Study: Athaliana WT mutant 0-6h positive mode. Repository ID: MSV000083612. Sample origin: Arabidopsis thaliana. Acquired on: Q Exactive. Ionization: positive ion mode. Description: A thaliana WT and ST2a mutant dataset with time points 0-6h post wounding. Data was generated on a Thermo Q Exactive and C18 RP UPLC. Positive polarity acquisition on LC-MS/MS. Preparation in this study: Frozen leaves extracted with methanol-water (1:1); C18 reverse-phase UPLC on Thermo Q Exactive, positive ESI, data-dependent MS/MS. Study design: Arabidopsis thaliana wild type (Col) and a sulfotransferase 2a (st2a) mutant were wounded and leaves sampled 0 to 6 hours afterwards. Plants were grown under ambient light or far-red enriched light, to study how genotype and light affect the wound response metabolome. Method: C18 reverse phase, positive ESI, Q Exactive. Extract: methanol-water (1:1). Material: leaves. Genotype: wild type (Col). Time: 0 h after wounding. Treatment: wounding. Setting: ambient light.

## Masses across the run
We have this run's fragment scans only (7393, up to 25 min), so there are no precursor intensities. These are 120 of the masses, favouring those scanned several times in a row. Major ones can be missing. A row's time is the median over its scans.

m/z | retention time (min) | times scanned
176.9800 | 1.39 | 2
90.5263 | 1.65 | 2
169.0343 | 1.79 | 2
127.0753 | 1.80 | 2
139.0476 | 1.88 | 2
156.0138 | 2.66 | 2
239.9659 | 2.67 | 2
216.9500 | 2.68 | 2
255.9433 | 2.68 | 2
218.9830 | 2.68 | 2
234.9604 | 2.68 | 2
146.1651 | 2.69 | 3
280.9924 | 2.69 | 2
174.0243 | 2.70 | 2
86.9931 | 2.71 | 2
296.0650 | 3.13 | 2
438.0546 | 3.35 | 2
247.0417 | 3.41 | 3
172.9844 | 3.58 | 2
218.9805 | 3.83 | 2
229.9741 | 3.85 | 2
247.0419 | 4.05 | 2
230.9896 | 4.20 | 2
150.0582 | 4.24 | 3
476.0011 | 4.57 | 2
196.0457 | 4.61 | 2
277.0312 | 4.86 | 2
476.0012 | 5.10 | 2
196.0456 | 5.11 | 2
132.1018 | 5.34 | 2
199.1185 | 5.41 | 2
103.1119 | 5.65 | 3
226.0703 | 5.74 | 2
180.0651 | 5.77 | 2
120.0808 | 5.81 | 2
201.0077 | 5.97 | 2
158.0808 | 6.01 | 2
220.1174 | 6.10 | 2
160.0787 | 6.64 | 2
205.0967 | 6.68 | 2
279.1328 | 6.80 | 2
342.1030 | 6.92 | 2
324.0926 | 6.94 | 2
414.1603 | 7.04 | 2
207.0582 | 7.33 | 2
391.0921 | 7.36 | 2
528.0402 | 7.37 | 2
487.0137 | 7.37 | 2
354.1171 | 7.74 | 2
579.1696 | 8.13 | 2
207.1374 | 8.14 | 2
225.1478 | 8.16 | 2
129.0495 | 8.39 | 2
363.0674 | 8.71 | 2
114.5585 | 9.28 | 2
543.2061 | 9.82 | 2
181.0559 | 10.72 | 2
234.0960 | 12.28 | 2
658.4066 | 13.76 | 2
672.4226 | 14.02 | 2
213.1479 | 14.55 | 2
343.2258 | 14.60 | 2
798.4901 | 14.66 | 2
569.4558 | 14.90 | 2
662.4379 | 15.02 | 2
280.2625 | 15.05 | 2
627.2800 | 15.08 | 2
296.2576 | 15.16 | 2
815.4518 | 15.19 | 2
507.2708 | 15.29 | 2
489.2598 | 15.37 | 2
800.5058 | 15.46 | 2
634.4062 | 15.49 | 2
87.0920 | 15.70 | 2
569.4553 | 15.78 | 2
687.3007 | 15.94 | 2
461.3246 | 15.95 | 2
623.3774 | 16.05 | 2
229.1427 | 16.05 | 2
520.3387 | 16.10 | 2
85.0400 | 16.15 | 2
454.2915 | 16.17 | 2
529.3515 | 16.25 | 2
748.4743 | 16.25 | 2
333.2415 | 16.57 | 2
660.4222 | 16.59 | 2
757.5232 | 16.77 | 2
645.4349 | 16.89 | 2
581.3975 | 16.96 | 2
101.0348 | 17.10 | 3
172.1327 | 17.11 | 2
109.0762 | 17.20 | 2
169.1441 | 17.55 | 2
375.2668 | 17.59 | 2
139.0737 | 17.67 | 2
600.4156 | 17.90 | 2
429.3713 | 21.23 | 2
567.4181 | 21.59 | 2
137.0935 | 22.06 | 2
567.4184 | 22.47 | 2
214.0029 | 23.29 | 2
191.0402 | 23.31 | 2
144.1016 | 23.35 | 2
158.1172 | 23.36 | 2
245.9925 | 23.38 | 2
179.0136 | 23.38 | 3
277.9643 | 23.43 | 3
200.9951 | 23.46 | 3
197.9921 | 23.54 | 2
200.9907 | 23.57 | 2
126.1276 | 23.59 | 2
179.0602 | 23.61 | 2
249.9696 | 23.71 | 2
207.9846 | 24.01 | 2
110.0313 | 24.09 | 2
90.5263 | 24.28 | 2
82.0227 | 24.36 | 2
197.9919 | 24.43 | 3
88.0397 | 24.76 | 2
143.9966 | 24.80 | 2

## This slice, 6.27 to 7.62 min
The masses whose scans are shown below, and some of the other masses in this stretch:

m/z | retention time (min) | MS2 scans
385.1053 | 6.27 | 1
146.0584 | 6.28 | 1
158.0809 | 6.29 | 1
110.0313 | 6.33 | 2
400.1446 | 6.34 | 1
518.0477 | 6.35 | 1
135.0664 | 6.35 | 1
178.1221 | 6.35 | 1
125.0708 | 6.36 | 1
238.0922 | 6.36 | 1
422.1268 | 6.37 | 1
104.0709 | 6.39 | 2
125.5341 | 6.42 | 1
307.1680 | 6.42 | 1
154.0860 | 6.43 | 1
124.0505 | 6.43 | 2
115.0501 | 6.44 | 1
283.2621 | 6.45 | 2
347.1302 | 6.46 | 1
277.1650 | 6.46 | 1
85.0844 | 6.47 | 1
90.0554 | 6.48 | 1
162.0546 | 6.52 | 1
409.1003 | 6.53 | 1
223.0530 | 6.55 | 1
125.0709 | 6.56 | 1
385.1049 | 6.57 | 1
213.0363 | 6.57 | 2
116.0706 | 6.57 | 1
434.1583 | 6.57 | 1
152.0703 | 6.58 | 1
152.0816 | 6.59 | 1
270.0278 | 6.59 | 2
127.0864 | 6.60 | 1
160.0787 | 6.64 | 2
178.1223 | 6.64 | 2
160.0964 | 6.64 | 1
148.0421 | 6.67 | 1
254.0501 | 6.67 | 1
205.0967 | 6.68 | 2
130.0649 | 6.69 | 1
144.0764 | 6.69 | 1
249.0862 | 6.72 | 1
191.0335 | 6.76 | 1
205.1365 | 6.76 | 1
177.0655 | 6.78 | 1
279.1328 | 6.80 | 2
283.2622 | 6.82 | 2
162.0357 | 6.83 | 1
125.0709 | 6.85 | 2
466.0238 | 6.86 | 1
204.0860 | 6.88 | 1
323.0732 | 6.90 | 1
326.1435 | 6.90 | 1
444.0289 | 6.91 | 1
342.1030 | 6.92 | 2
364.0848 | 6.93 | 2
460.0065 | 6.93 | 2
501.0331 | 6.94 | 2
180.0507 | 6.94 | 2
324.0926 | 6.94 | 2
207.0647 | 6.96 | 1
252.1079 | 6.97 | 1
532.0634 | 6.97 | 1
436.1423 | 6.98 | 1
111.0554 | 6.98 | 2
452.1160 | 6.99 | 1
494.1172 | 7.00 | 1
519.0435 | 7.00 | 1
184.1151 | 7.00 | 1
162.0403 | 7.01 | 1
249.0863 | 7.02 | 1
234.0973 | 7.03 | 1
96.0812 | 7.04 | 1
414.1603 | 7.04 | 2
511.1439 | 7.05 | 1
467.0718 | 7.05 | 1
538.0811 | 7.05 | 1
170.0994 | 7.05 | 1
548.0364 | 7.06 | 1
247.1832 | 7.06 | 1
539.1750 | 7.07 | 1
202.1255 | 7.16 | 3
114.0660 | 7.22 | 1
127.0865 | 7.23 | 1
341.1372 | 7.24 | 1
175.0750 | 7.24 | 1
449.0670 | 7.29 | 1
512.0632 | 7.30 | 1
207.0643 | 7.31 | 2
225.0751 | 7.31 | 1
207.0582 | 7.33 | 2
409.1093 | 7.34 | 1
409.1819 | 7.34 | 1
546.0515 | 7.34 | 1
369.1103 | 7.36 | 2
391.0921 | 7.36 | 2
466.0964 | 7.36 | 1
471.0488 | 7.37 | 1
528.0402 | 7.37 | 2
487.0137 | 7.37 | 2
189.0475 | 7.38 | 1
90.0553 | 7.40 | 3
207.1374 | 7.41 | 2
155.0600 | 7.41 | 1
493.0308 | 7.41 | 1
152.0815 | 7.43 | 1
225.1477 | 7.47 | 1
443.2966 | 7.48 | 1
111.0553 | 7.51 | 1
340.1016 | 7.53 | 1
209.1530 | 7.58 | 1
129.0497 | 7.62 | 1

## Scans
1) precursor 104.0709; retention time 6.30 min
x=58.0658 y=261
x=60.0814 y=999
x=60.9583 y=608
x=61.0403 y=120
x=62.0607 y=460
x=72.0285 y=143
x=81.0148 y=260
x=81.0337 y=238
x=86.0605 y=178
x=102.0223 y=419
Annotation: Composition C4H10NO2+; not identified further.

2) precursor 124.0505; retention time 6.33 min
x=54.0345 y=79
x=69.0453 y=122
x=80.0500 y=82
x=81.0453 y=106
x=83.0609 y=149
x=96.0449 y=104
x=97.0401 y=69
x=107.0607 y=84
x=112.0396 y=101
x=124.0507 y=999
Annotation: Tentative composition C5H6N3O+. The call may need more than this one scan.

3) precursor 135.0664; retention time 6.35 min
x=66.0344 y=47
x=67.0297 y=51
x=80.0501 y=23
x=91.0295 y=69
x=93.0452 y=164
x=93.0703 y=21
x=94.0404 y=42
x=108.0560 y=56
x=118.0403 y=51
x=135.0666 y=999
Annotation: Likely formula C6H6N4 ([M+H]+, ion C6H7N4+). Confidence 0.96. Class: Diazines.
Ranked candidates for C6H6N4 [M+H]+:
  0.11 2-amino-4-methylpyrimidine-5-carbonitrile, Cc1nc(N)ncc1C#N
  0.89 something else
Fragment ions:
  66.0344 = C4H4N+ (loss of C2H3N3)
  67.0297 = C3H3N2+ (loss of C3H4N2)
  80.0501 = C5H6N+ (loss of CHN3)
  91.0295 = C5H3N2+ (loss of CH4N2)
  93.0452 = C5H5N2+ (loss of CH2N2)
  94.0404 = C4H4N3+ (loss of C2H3N)
  108.0560 = C5H6N3+ (loss of HCN)
  118.0403 = C6H4N3+ (loss of NH3)
  135.0666 = C6H7N4+ precursor

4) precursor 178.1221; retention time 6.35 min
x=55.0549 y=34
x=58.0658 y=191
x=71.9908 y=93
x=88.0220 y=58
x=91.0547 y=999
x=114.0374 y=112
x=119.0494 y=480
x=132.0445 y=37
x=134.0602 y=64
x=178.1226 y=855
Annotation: Composition C11H16NO+; not identified further. Confidence 1.00.
Ranked candidates for C11H16NO [M]+:
  0.09 trimethyl-(2-oxo-1-phenylethyl)azanium, C[N+](C)(C)C(C=O)c1ccccc1
  0.09 (4-formylphenyl)methyl-trimethylazanium, C[N+](C)(C)Cc1ccc(C=O)cc1
  0.07 trimethyl(phenacyl)azanium, C[N+](C)(C)CC(=O)c1ccccc1
  0.75 something else
Fragment ions:
  58.0658 = C3H8N+
  91.0547 = C7H7+ (loss of C4H9NO)
  119.0494 = C8H7O+ (loss of C3H9N)
  134.0602 = C8H8NO+ (loss of C3H8)
  178.1226 = C11H16NO+ precursor

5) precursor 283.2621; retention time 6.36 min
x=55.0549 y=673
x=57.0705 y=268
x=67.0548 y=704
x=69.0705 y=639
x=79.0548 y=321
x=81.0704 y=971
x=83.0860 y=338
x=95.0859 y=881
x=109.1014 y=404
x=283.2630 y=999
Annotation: Likely formula C18H34O2 ([M+H]+, ion C18H35O2+). Confidence 0.80.
Fragment ions:
  55.0549 = C4H7+
  57.0705 = C4H9+
  67.0548 = C5H7+
  69.0705 = C5H9+
  79.0548 = C6H7+
  81.0704 = C6H9+
  83.0860 = C6H11+
  95.0859 = C7H11+
  109.1014 = C8H13+
  283.2630 = C18H35O2+ precursor

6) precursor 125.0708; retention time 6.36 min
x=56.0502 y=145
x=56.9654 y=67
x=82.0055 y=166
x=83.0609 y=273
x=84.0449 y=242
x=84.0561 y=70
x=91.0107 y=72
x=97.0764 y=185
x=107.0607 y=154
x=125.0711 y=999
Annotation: Composition C6H9N2O+; not identified further. Confidence 0.94.
Fragment ions:
  56.0502 = C3H6N+ (loss of C3H3NO)
  83.0609 = C4H7N2+ (loss of C2H2O)
  84.0449 = C4H6NO+ (loss of C2H3N)
  97.0764 = C5H9N2+ (loss of CO)
  107.0607 = C6H7N2+ (loss of H2O)
  125.0711 = C6H9N2O+ precursor

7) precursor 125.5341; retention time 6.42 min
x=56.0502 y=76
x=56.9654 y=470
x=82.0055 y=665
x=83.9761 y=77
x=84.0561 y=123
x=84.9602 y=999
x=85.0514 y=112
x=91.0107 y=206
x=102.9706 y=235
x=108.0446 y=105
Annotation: Not annotated.

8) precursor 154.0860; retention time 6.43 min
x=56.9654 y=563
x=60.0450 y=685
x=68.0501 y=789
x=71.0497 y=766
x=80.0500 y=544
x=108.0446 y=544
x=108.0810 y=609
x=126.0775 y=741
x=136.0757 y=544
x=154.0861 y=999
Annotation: Composition C8H12NO2+; not identified further. Confidence 0.99.
Fragment ions:
  60.0450 = C2H6NO+ (loss of C6H6O)
  68.0501 = C4H6N+ (loss of C4H6O2)
  71.0497 = C4H7O+ (loss of C4H5NO)
  80.0500 = C5H6N+ (loss of C3H6O2)
  108.0446 = C6H6NO+ (loss of C2H6O)
  108.0810 = C7H10N+ (loss of CH2O2)
  136.0757 = C8H10NO+ (loss of H2O)
  154.0861 = C8H12NO2+ precursor

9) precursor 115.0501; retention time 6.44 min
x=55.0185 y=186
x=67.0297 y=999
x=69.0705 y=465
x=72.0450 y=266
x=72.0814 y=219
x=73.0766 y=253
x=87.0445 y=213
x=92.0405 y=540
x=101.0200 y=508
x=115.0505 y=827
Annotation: Likely formula C4H6N2O2 ([M+H]+, ion C4H7N2O2+).

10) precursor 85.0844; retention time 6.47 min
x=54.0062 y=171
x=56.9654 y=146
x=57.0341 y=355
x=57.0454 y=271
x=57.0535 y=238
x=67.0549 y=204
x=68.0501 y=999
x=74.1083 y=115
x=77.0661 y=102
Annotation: Neutral losses: C2H4 to 57.0535.

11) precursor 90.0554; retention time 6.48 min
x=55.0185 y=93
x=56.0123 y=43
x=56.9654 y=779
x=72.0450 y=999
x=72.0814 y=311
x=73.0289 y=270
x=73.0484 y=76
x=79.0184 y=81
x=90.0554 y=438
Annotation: Composition C3H8NO2+; not identified further. Confidence 0.91.
Fragment ions:
  55.0185 = C3H3O+ (loss of H2O + NH3)
  56.0123 = C2H2NO+
  72.0450 = C3H6NO+ (loss of H2O)
  73.0289 = C3H5O2+ (loss of NH3)
  90.0554 = C3H8NO2+ precursor

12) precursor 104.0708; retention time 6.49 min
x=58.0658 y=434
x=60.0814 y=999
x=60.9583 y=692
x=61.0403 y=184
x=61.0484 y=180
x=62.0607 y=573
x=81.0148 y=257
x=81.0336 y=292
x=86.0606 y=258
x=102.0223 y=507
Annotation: Composition C4H10NO2+; not identified further. Confidence 1.00.
Fragment ions:
  58.0658 = C3H8N+ (loss of CH2O2)
  60.0814 = C3H10N+ (loss of CO2)
  62.0607 = C2H8NO+ (loss of C2H2O)
  86.0606 = C4H8NO+ (loss of H2O)

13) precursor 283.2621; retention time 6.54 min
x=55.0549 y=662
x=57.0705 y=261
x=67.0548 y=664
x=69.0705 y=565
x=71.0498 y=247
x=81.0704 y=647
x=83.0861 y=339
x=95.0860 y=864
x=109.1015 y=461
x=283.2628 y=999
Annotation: Likely formula C18H34O2 ([M+H]+, ion C18H35O2+). Confidence 0.81.
Fragment ions:
  55.0549 = C4H7+
  57.0705 = C4H9+
  67.0548 = C5H7+
  69.0705 = C5H9+
  71.0498 = C4H7O+
  81.0704 = C6H9+
  83.0861 = C6H11+
  95.0860 = C7H11+
  109.1015 = C8H13+
  283.2628 = C18H35O2+ precursor

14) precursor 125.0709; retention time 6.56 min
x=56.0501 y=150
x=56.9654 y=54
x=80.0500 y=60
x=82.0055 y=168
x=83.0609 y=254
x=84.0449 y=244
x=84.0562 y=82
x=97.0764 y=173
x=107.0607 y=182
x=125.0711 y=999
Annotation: Composition C6H9N2O+; not identified further. Confidence 0.94.
Fragment ions:
  56.0501 = C3H6N+ (loss of C3H3NO)
  80.0500 = C5H6N+ (loss of CH3NO)
  83.0609 = C4H7N2+ (loss of C2H2O)
  84.0449 = C4H6NO+ (loss of C2H3N)
  97.0764 = C5H9N2+ (loss of CO)
  107.0607 = C6H7N2+ (loss of H2O)
  125.0711 = C6H9N2O+ precursor

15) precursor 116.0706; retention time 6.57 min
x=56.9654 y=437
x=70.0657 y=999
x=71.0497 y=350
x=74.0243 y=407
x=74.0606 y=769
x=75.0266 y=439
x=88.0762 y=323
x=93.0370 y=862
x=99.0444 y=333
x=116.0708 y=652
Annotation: Likely formula C5H9NO2 ([M+H]+, ion C5H10NO2+). Confidence 0.94.
Ranked candidates for C5H9NO2 [M+H]+:
  0.11 Allylglycine, C=CCC(N)C(=O)O
  0.08 Proline, O=C(O)C1CCCN1
  0.04 3-amino-5-methyloxolan-2-one, CC1CC(N)C(=O)O1
  0.77 something else
Fragment ions:
  70.0657 = C4H8N+ (loss of CH2O2)
  71.0497 = C4H7O+ (loss of CH3NO)
  74.0243 = C2H4NO2+ (loss of C3H6)
  74.0606 = C3H8NO+ (loss of C2H2O)
  88.0762 = C4H10NO+ (loss of CO)
  99.0444 = C5H7O2+ (loss of NH3)
  116.0708 = C5H10NO2+ precursor

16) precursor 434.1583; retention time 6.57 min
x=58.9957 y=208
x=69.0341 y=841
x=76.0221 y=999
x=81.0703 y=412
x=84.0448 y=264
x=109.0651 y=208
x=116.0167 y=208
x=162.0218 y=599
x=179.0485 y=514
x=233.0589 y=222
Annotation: Likely formula C17H27N3O8S ([M+H]+, ion C17H28N3O8S+). Confidence 0.70. Class: Carboxylic acids and derivatives.
Fragment ions:
  58.9957 = C2H3S+
  69.0341 = C4H5O+
  76.0221 = C2H6NS+
  81.0703 = C6H9+
  84.0448 = C4H6NO+
  109.0651 = C7H9O+
  116.0167 = C4H6NOS+
  179.0485 = C5H11N2O3S+

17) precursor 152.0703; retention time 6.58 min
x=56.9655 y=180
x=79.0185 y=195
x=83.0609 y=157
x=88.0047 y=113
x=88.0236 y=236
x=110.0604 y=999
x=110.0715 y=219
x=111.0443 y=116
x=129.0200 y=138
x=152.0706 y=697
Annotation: Likely formula C8H9NO2 ([M+H]+, ion C8H10NO2+). Confidence 0.90.
Ranked candidates for C8H9NO2 [M+H]+:
  0.26 Acetaminophen, CC(=O)Nc1ccc(O)cc1
  0.15 N-[(E)-2-(furan-3-yl)ethenyl]acetamide, CC(=O)NC=Cc1ccoc1
  0.09 3-Acetamidophenol, CC(=O)Nc1cccc(O)c1
  0.50 something else
Fragment ions:
  79.0185 = C5H3O+ (loss of C3H7NO)
  110.0604 = C6H8NO+ (loss of C2H2O)
  111.0443 = C6H7O2+ (loss of C2H3N)
  152.0706 = C8H10NO2+ precursor

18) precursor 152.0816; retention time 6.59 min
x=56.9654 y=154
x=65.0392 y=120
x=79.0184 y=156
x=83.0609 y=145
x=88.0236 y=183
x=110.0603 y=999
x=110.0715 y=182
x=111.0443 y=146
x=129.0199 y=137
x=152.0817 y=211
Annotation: Likely formula C7H9N3O ([M+H]+, ion C7H10N3O+). Confidence 0.95.
Fragment ions:
  65.0392 = C5H5+ (loss of C2H5N3O)
  79.0184 = C5H3O+ (loss of C2H7N3)
  83.0609 = C4H7N2+ (loss of C3H3NO)
  110.0603 = C6H8NO+ (loss of CH2N2)
  110.0715 = C5H8N3+ (loss of C2H2O)
  152.0817 = C7H10N3O+ precursor

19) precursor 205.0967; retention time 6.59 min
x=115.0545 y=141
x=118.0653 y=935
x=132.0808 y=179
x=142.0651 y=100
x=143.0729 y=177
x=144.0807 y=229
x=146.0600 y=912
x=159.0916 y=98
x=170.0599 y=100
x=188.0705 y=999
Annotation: [M+H]+ of Tryptophan (C11H12N2O2); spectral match. NC(Cc1c[nH]c2ccccc12)C(=O)O. Compound class: Organoheterocyclic compounds / Indoles and derivatives.
Fragment ions:
  115.0545 = C9H7+ (loss of C2H6N2O2)
  118.0653 = C8H8N+ (*c1c[nH]c2ccccc12)
  132.0808 = C9H10N+ (*Cc1c[nH]c2ccccc12)
  142.0651 = C10H8N+ (loss of CH5NO2)
  143.0729 = C10H9N+•
  144.0807 = C10H10N+ (loss of CH3NO2)
  146.0600 = C9H8NO+ (loss of C2H5NO)
  159.0916 = C10H11N2+ tryptophan immonium
  170.0599 = C11H8NO+ (loss of H2O + NH3)
  188.0705 = C11H10NO2+ (loss of NH3)

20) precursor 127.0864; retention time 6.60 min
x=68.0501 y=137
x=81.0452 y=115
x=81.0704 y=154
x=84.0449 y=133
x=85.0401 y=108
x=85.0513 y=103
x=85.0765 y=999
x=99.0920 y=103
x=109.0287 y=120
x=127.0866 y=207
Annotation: Likely formula C6H10N2O ([M+H]+, ion C6H11N2O+). Confidence 0.80.
Fragment ions:
  68.0501 = C4H6N+ (loss of C2H5NO)
  81.0452 = C4H5N2+ (loss of C2H6O)
  84.0449 = C4H6NO+ (loss of C2H5N)
  85.0401 = C3H5N2O+ (loss of C3H6)
  85.0765 = C4H9N2+ (loss of C2H2O)
  99.0920 = C5H11N2+ (loss of CO)
  127.0866 = C6H11N2O+ precursor

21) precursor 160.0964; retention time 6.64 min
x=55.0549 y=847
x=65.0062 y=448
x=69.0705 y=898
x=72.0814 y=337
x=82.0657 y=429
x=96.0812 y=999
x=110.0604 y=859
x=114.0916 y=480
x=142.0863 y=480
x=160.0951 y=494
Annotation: Likely formula C7H13NO3 ([M+H]+, ion C7H14NO3+). Confidence 0.95.
Fragment ions:
  55.0549 = C4H7+
  69.0705 = C5H9+ (loss of C2H5NO3)
  72.0814 = C4H10N+ (loss of C3H4O3)
  82.0657 = C5H8N+ (loss of C2H6O3)
  96.0812 = C6H10N+ (loss of CH2O2 + H2O)
  110.0604 = C6H8NO+
  114.0916 = C6H12NO+ (loss of CH2O2)
  142.0863 = C7H12NO2+ (loss of H2O)

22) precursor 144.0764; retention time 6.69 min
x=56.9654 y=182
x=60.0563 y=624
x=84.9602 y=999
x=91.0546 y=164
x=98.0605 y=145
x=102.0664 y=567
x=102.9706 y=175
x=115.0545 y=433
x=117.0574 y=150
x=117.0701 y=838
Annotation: Neutral losses: C2H2O to 102.0664. Small ions: 102.0664 C3H8N3O+, 98.0605 C5H8NO+.

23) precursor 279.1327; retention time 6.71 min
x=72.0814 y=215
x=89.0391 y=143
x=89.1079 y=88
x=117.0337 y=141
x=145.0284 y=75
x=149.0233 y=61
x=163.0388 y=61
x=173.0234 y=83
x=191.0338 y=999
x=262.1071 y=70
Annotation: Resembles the [M+H]+ spectrum of Caffeoyl putrescin (NCCCCNC(=O)C=Cc1ccc(O)c(O)c1, m/z 251.1390); the precursor differs by +CO. Ion C14H19N2O4+, neutral C14H18N2O4. The formula is firmer than the structure.
Fragment ions:
  72.0814 = C4H10N+
  89.0391 = C7H5+
  89.1079 = C4H13N2+
  117.0337 = C8H5O+
  145.0284 = C9H5O2+
  163.0388 = C9H7O3+
  191.0338 = C10H7O4+ (loss of C4H12N2)

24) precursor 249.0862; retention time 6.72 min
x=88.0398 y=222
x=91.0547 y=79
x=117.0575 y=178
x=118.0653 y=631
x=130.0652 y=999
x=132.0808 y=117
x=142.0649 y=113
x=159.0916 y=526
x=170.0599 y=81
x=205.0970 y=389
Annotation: Likely formula C12H12N2O4 ([M+H]+, ion C12H13N2O4+). Confidence 0.94. Class: Carboxylic acids and derivatives.
Fragment ions:
  88.0398 = C3H6NO2+
  91.0547 = C7H7+
  117.0575 = C8H7N+•
  118.0653 = C8H8N+
  130.0652 = C9H8N+
  132.0808 = C9H10N+
  142.0649 = C10H8N+
  159.0916 = C10H11N2+ (loss of C2H2O4)
  170.0599 = C11H8NO+ (loss of CH5NO3)
  205.0970 = C11H13N2O2+ (loss of CO2)

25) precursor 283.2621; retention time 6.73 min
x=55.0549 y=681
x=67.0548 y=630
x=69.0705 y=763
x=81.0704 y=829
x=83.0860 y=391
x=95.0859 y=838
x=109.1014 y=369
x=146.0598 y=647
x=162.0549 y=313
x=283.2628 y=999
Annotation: Likely formula C18H34O2 ([M+H]+, ion C18H35O2+). Confidence 0.78.
Fragment ions:
  55.0549 = C4H7+
  67.0548 = C5H7+
  69.0705 = C5H9+
  81.0704 = C6H9+
  83.0860 = C6H11+
  95.0859 = C7H11+
  109.1014 = C8H13+
  283.2628 = C18H35O2+ precursor

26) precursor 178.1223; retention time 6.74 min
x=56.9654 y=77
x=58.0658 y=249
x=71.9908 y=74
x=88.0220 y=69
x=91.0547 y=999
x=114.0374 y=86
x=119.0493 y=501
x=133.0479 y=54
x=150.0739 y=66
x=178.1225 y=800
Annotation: Composition C11H16NO+; not identified further. Confidence 1.00.
Ranked candidates for C11H16NO [M]+:
  0.09 trimethyl-(2-oxo-1-phenylethyl)azanium, C[N+](C)(C)C(C=O)c1ccccc1
  0.09 (4-formylphenyl)methyl-trimethylazanium, C[N+](C)(C)Cc1ccc(C=O)cc1
  0.07 trimethyl(phenacyl)azanium, C[N+](C)(C)CC(=O)c1ccccc1
  0.75 something else
Fragment ions:
  58.0658 = C3H8N+
  91.0547 = C7H7+ (loss of C4H9NO)
  119.0493 = C8H7O+ (loss of C3H9N)
  178.1225 = C11H16NO+ precursor

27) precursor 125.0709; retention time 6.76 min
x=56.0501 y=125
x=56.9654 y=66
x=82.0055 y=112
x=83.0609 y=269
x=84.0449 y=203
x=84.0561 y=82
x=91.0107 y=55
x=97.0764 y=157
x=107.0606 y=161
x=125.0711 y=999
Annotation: Composition C6H9N2O+; not identified further. Confidence 0.94.
Fragment ions:
  56.0501 = C3H6N+ (loss of C3H3NO)
  83.0609 = C4H7N2+ (loss of C2H2O)
  84.0449 = C4H6NO+ (loss of C2H3N)
  97.0764 = C5H9N2+ (loss of CO)
  107.0606 = C6H7N2+ (loss of H2O)
  125.0711 = C6H9N2O+ precursor

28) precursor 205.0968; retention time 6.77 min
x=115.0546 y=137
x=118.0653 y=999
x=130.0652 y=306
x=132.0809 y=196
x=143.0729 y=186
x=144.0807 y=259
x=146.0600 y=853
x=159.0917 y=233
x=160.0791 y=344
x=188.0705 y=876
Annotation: Composition C11H13N2O2+; not identified further. Confidence 1.00.
Fragment ions:
  115.0546 = C9H7+ (loss of C2H6N2O2)
  118.0653 = C8H8N+ (loss of C3H5NO2)
  130.0652 = C9H8N+ (loss of C2H5NO2)
  132.0809 = C9H10N+ (loss of C2H3NO2)
  143.0729 = C10H9N+•
  144.0807 = C10H10N+ (loss of CH3NO2)
  146.0600 = C9H8NO+ (loss of C2H5NO)
  159.0917 = C10H11N2+ (loss of CH2O2)
  188.0705 = C11H10NO2+ (loss of NH3)

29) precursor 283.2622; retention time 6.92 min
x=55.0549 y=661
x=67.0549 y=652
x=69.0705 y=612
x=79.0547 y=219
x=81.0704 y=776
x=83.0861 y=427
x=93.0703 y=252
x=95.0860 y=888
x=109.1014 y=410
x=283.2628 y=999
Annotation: Likely formula C18H34O2 ([M+H]+, ion C18H35O2+). Confidence 0.81.
Fragment ions:
  55.0549 = C4H7+
  67.0549 = C5H7+
  69.0705 = C5H9+
  79.0547 = C6H7+
  81.0704 = C6H9+
  83.0861 = C6H11+
  93.0703 = C7H9+
  95.0860 = C7H11+
  109.1014 = C8H13+
  283.2628 = C18H35O2+ precursor

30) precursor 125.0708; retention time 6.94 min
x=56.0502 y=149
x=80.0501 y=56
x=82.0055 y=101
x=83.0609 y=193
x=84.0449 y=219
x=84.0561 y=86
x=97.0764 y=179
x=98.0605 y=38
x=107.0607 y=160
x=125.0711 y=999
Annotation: Composition C6H9N2O+; not identified further. Confidence 0.94.
Fragment ions:
  56.0502 = C3H6N+ (loss of C3H3NO)
  80.0501 = C5H6N+ (loss of CH3NO)
  83.0609 = C4H7N2+ (loss of C2H2O)
  84.0449 = C4H6NO+ (loss of C2H3N)
  97.0764 = C5H9N2+ (loss of CO)
  98.0605 = C5H8NO+ (loss of HCN)
  107.0607 = C6H7N2+ (loss of H2O)
  125.0711 = C6H9N2O+ precursor

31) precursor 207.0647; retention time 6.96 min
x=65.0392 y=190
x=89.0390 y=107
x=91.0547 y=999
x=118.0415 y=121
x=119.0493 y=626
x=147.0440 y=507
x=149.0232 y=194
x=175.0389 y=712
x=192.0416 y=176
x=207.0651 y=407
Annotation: [M+H-H2O]+ of Sinapic acid (C11H12O5); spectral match. COc1cc(C=CC(=O)O)cc(OC)c1O.
Fragment ions:
  65.0392 = C5H5+
  89.0390 = C7H5+
  91.0547 = C7H7+ benzyl/tropylium
  118.0415 = C8H6O+•
  119.0493 = C8H7O+ (loss of C3H4O3)
  147.0440 = C9H7O2+ coumaroyl acylium
  149.0232 = C8H5O3+ (loss of C3H6O)
  175.0389 = C10H7O3+ (loss of CH4O)
  192.0416 = C10H8O4+•
  207.0651 = C11H11O4+ precursor

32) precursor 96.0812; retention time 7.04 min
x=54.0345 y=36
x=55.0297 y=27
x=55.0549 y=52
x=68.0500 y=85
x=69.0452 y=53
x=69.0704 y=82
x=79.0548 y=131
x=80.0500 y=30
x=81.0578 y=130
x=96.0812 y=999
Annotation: Neutral losses: NH3 to 79.0548, HCN to 69.0704, C2H4 to 68.0500, C3H6 to 54.0345. Small ions: 80.0500 C5H6N+, 79.0548 C6H7+, 69.0704 C5H9+, 68.0500 C4H6N+, 55.0549 C4H7+, 54.0345 C3H4N+.

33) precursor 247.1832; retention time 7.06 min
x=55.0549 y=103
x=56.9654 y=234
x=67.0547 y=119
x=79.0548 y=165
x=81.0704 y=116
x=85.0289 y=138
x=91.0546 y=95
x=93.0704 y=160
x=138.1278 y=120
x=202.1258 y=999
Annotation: Neutral losses: C2H7N to 202.1258. Small ions: 55.0549 C4H7+. Formula candidates: C12H27N2OS+, score 0.13.

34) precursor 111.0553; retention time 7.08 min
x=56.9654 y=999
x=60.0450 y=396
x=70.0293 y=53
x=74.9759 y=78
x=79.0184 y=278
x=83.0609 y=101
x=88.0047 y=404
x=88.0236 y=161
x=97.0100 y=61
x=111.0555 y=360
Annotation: Neutral losses: CO to 83.0609. Small ions: 83.0609 C4H7N2+, 79.0184 C5H3O+, 70.0293 C3H4NO+, 60.0450 C2H6NO+.

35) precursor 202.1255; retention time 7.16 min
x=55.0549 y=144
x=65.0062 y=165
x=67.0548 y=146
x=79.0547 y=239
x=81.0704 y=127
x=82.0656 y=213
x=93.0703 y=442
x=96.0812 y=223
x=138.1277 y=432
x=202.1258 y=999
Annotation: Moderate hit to 9-methanesulfinylnonanenitrile, C(CCCCCCCC#N)S(C)=O; C10H19NOS as [M+H]+. The formula is firmer than the structure. Belongs to Organosulfur compounds > Sulfoxides.
Fragment ions:
  79.0547 = C6H7+
  81.0704 = C6H9+
  82.0656 = C5H8N+
  93.0703 = C7H9+
  96.0812 = C6H10N+
  138.1277 = C9H16N+ (loss of CH4OS)
  202.1258 = C10H20NOS+ precursor

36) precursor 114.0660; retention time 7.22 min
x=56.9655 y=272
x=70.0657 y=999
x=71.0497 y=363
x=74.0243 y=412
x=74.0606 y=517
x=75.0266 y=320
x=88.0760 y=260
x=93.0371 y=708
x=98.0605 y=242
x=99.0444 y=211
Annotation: Likely formula C4H7N3O ([M+H]+, ion C4H8N3O+). Much of the strong signal is not assigned to this ion.

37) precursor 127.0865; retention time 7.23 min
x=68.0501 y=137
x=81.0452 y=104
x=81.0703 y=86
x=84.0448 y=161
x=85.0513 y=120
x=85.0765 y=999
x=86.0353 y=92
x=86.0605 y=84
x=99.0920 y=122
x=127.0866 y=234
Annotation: Likely formula C6H10N2O ([M+H]+, ion C6H11N2O+). Confidence 0.79.
Fragment ions:
  68.0501 = C4H6N+ (loss of C2H5NO)
  81.0452 = C4H5N2+ (loss of C2H6O)
  84.0448 = C4H6NO+ (loss of C2H5N)
  85.0765 = C4H9N2+ (loss of C2H2O)
  86.0605 = C4H8NO+ (loss of C2H3N)
  99.0920 = C5H11N2+ (loss of CO)
  127.0866 = C6H11N2O+ precursor

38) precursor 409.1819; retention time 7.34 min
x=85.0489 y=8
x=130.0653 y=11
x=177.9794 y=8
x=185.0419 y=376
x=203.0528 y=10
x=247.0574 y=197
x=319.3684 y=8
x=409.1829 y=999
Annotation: Unknown.

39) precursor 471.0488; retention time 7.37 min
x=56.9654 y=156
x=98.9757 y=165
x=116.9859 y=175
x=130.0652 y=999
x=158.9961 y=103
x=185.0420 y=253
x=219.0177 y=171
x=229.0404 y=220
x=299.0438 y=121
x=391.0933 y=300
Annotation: [M+Na]+ of C16H20N2O9S2; probably Indolylmethyl glucosinolate, O=S(=O)(O)ON=C(Cc1c[nH]c2ccccc12)SC1OC(CO)C(O)C(O)C1O or a near isomer. Confidence 0.85.
Ranked candidates for C16H20N2O9S2 [M+Na]+:
  0.11 Indolylmethyl glucosinolate, O=S(=O)(O)ON=C(Cc1c[nH]c2ccccc12)SC1OC(CO)C(O)C(O)C1O
  0.05 O=S(=O)(O)ON=C(Cc1cc2ccccc2[nH]1)SC1OC(CO)C(O)C(O)C1O
  0.84 something else
Fragment ions:
  98.9757 = H3O4S+
  130.0652 = C9H8N+
  158.9961 = C2H7O6S+
  299.0438 = C9H15O9S+
  391.0933 = C16H20N2NaO6S+ (loss of SO3)

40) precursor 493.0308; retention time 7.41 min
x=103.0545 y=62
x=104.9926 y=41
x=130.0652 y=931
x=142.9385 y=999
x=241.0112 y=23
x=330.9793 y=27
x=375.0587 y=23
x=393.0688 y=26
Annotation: Elutes with scan 39, and together they fit one molecule, C16H20N2O9S2, as [M+Na]+ there and [M+2Na-H]+ here. Without that clue: Small ions: 130.0652 C9H8N+, 103.0545 C8H7+.

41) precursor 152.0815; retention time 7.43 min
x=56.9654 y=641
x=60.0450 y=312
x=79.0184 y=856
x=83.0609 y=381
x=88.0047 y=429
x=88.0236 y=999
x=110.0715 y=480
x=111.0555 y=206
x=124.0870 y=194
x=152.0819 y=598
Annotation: Likely formula C7H9N3O ([M+H]+, ion C7H10N3O+).

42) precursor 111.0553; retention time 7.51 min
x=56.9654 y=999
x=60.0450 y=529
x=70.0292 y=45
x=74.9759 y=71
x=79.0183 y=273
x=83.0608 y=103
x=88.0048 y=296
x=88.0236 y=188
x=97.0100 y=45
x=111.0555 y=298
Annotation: Neutral losses: CO to 83.0608. Small ions: 83.0608 C4H7N2+, 79.0183 C5H3O+, 60.0450 C2H6NO+.

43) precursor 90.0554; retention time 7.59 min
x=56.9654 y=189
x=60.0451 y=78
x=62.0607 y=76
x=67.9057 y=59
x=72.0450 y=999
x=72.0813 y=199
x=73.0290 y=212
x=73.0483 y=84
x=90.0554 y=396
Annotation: Likely formula C3H7NO2 ([M+H]+, ion C3H8NO2+). Confidence 0.71.
Ranked candidates for C3H7NO2 [M+H]+:
  0.10 Alanine, CC(N)C(=O)O
  0.06 1-amino-1-hydroxypropan-2-one, CC(=O)C(N)O
  0.03 Lactamide, CC(O)C(N)=O
  0.81 something else
Fragment ions:
  60.0451 = C2H6NO+ (loss of CH2O)
  62.0607 = C2H8NO+ (loss of CO)
  72.0450 = C3H6NO+ (loss of H2O)
  73.0290 = C3H5O2+ (loss of NH3)
  90.0554 = C3H8NO2+ precursor

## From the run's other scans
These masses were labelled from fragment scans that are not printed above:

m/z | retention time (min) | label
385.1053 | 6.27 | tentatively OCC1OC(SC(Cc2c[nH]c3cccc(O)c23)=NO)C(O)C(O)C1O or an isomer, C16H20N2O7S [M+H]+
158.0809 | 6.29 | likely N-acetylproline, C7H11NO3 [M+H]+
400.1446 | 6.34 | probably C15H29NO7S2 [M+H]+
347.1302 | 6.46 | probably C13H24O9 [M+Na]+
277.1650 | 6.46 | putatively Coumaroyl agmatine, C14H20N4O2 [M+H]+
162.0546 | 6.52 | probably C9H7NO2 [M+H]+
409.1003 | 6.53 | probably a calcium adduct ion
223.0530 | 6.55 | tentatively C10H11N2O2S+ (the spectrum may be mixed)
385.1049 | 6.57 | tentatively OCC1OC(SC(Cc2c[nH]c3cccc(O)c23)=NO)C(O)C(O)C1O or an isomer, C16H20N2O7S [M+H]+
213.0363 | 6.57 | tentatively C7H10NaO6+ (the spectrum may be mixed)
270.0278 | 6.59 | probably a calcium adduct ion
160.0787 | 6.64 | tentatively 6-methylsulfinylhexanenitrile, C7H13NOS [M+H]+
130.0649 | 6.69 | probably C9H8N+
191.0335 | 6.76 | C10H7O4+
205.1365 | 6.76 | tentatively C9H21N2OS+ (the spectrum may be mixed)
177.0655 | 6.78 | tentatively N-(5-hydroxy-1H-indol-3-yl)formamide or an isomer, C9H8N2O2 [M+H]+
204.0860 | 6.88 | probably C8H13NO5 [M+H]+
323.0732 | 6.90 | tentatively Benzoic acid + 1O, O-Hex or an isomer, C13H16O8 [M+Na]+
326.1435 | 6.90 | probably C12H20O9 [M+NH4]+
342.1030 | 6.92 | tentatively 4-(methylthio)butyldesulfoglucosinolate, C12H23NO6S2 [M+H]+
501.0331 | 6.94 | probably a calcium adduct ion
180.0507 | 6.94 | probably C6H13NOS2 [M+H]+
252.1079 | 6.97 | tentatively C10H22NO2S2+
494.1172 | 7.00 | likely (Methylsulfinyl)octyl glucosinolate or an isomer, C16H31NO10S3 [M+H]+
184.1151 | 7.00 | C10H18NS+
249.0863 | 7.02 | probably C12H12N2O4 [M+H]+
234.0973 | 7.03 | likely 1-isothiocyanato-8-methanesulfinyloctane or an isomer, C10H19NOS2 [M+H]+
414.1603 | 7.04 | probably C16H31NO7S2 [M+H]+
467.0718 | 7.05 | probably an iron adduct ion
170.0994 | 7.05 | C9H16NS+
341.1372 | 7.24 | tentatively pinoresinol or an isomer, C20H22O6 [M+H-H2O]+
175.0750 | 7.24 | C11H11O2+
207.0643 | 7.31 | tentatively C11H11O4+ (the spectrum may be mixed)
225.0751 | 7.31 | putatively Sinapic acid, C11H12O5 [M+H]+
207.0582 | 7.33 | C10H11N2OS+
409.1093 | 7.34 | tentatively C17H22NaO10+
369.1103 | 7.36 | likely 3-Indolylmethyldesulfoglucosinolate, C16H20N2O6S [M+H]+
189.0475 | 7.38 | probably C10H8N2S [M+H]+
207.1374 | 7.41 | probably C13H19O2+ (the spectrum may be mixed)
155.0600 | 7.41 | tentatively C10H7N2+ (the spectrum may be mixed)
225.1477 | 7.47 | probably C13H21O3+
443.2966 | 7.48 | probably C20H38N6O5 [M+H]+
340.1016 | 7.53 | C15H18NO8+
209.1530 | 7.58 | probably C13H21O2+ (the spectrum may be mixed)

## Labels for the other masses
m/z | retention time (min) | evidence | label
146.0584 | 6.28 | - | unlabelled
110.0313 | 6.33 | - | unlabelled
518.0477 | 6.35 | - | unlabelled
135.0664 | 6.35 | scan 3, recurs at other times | probably C6H6N4 [M+H]+ (perhaps background, or a peak's tail)
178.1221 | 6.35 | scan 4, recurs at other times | C11H16NO+ (perhaps background, or a peak's tail)
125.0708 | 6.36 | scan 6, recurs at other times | C6H9N2O+ (perhaps background, or a peak's tail)
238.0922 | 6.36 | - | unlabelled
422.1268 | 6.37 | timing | probably [M+Na]+ of the molecule that gives 400.1446 (C15H29NO7S2)
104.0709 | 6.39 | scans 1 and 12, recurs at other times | probably C4H10NO2+ (perhaps background, or a peak's tail)
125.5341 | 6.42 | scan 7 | unlabelled
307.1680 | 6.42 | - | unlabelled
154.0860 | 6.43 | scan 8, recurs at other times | C8H12NO2+ (perhaps background, or a peak's tail)
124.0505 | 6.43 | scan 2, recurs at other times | tentatively C5H6N3O+ (perhaps background, or a peak's tail)
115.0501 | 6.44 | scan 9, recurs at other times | probably C4H6N2O2 [M+H]+ (perhaps background, or a peak's tail)
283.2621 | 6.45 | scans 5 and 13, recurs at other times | probably C18H34O2 [M+H]+ (perhaps background, or a peak's tail)
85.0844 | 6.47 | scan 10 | unlabelled
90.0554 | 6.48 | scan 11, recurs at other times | C3H8NO2+ (perhaps background, or a peak's tail)
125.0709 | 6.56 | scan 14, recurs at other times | C6H9N2O+ (perhaps background, or a peak's tail)
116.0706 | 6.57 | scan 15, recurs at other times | probably C5H9NO2 [M+H]+ (perhaps background, or a peak's tail)
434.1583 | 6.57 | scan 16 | probably C17H27N3O8S [M+H]+
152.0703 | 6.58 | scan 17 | probably C8H9NO2 [M+H]+
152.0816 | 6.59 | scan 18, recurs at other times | probably C7H9N3O [M+H]+ (perhaps background, or a peak's tail)
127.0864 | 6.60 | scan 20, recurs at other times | probably C6H10N2O [M+H]+ (perhaps background, or a peak's tail)
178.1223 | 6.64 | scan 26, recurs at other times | C11H16NO+ (perhaps background, or a peak's tail)
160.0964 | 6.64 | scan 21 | probably C7H13NO3 [M+H]+
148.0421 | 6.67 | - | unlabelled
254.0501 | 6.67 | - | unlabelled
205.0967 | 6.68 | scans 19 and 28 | putatively Tryptophan, C11H12N2O2 [M+H]+
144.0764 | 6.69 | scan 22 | unlabelled
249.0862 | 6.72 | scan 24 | probably C12H12N2O4 [M+H]+
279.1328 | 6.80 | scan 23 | probably C14H18N2O4 [M+H]+
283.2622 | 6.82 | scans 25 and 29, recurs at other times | probably C18H34O2 [M+H]+ (perhaps background, or a peak's tail)
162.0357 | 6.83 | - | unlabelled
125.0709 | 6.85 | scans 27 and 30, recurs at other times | C6H9N2O+ (perhaps background, or a peak's tail)
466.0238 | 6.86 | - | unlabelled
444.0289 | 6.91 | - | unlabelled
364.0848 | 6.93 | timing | probably [M+Na]+ of the molecule that gives 342.1030 (tentatively 4-(methylthio)butyldesulfoglucosinolate)
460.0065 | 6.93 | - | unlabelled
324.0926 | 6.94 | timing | probably [M+H-H2O]+ of the molecule that gives 342.1030 (tentatively 4-(methylthio)butyldesulfoglucosinolate)
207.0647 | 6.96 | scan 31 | putatively Sinapic acid, C11H12O5 [M+H-H2O]+
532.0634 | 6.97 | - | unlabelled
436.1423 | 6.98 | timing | probably [M+Na]+ of the molecule that gives 414.1603 (C16H31NO7S2)
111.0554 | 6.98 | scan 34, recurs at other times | unlabelled (perhaps background, or a peak's tail)
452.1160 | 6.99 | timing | probably [M+K]+ of the molecule that gives 414.1603 (C16H31NO7S2)
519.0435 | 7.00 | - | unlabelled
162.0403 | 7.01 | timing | probably [M+H-H2O]+ of the molecule that gives 180.0507 (C6H13NOS2)
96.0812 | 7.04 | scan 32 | unlabelled
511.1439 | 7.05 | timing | probably [M+NH4]+ of the molecule that gives 494.1172 (likely (Methylsulfinyl)octyl glucosinolate or an isomer)
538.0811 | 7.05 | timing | probably [M+2Na-H]+ of the molecule that gives 494.1172 (likely (Methylsulfinyl)octyl glucosinolate or an isomer)
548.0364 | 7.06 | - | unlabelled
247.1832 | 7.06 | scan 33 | unlabelled
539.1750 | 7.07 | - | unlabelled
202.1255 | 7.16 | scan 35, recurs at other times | tentatively 9-methanesulfinylnonanenitrile or an isomer, C10H19NOS [M+H]+ (perhaps background, or a peak's tail)
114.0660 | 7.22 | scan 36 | probably C4H7N3O [M+H]+ (the spectrum may be mixed)
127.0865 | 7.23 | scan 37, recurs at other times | probably C6H10N2O [M+H]+ (perhaps background, or a peak's tail)
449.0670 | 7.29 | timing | probably [M+H]+ of the molecule that gives 471.0488 (likely Indolylmethyl glucosinolate or an isomer)
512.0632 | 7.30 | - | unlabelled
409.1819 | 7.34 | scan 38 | unlabelled
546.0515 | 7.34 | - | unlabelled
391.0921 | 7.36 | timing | probably [M+Na]+ of the molecule that gives 369.1103 (likely 3-Indolylmethyldesulfoglucosinolate)
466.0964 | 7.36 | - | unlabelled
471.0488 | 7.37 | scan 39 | likely Indolylmethyl glucosinolate or an isomer, C16H20N2O9S2 [M+Na]+
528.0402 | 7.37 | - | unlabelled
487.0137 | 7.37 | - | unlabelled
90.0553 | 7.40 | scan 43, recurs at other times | probably C3H7NO2 [M+H]+ (perhaps background, or a peak's tail)
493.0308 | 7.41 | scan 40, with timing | probably [M+2Na-H]+ of the molecule that gives 471.0488 (likely Indolylmethyl glucosinolate or an isomer)
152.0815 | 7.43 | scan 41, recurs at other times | probably C7H9N3O [M+H]+ (perhaps background, or a peak's tail)
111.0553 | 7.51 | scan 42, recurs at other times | unlabelled (perhaps background, or a peak's tail)
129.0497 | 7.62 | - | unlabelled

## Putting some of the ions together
- At 6.34 min, 2 masses probably come from one molecule, C15H29NO7S2: 400.1446 [M+H]+ and 422.1268 [M+Na]+.
- At 6.92 min, 3 masses probably come from one molecule, tentatively 4-(methylthio)butyldesulfoglucosinolate (C12H23NO6S2): 342.1030 [M+H]+, 364.0848 [M+Na]+ and 324.0926 [M+H-H2O]+.
- At 6.94 min, 2 masses probably come from one molecule, C6H13NOS2: 180.0507 [M+H]+ and 162.0403 [M+H-H2O]+.
- At 7.00 min, 3 masses probably come from one molecule, likely (Methylsulfinyl)octyl glucosinolate or an isomer (C16H31NO10S3): 494.1172 [M+H]+, 511.1439 [M+NH4]+ and 538.0811 [M+2Na-H]+.
- At 7.04 min, 3 masses probably come from one molecule, C16H31NO7S2: 414.1603 [M+H]+, 436.1423 [M+Na]+ and 452.1160 [M+K]+.
- At 7.36 min, 2 masses probably come from one molecule, likely 3-Indolylmethyldesulfoglucosinolate (C16H20N2O6S): 369.1103 [M+H]+ and 391.0921 [M+Na]+.
- At 7.37 min, 3 masses probably come from one molecule, likely Indolylmethyl glucosinolate or an isomer (C16H20N2O9S2): 471.0488 [M+Na]+, 449.0670 [M+H]+ and 493.0308 [M+2Na-H]+.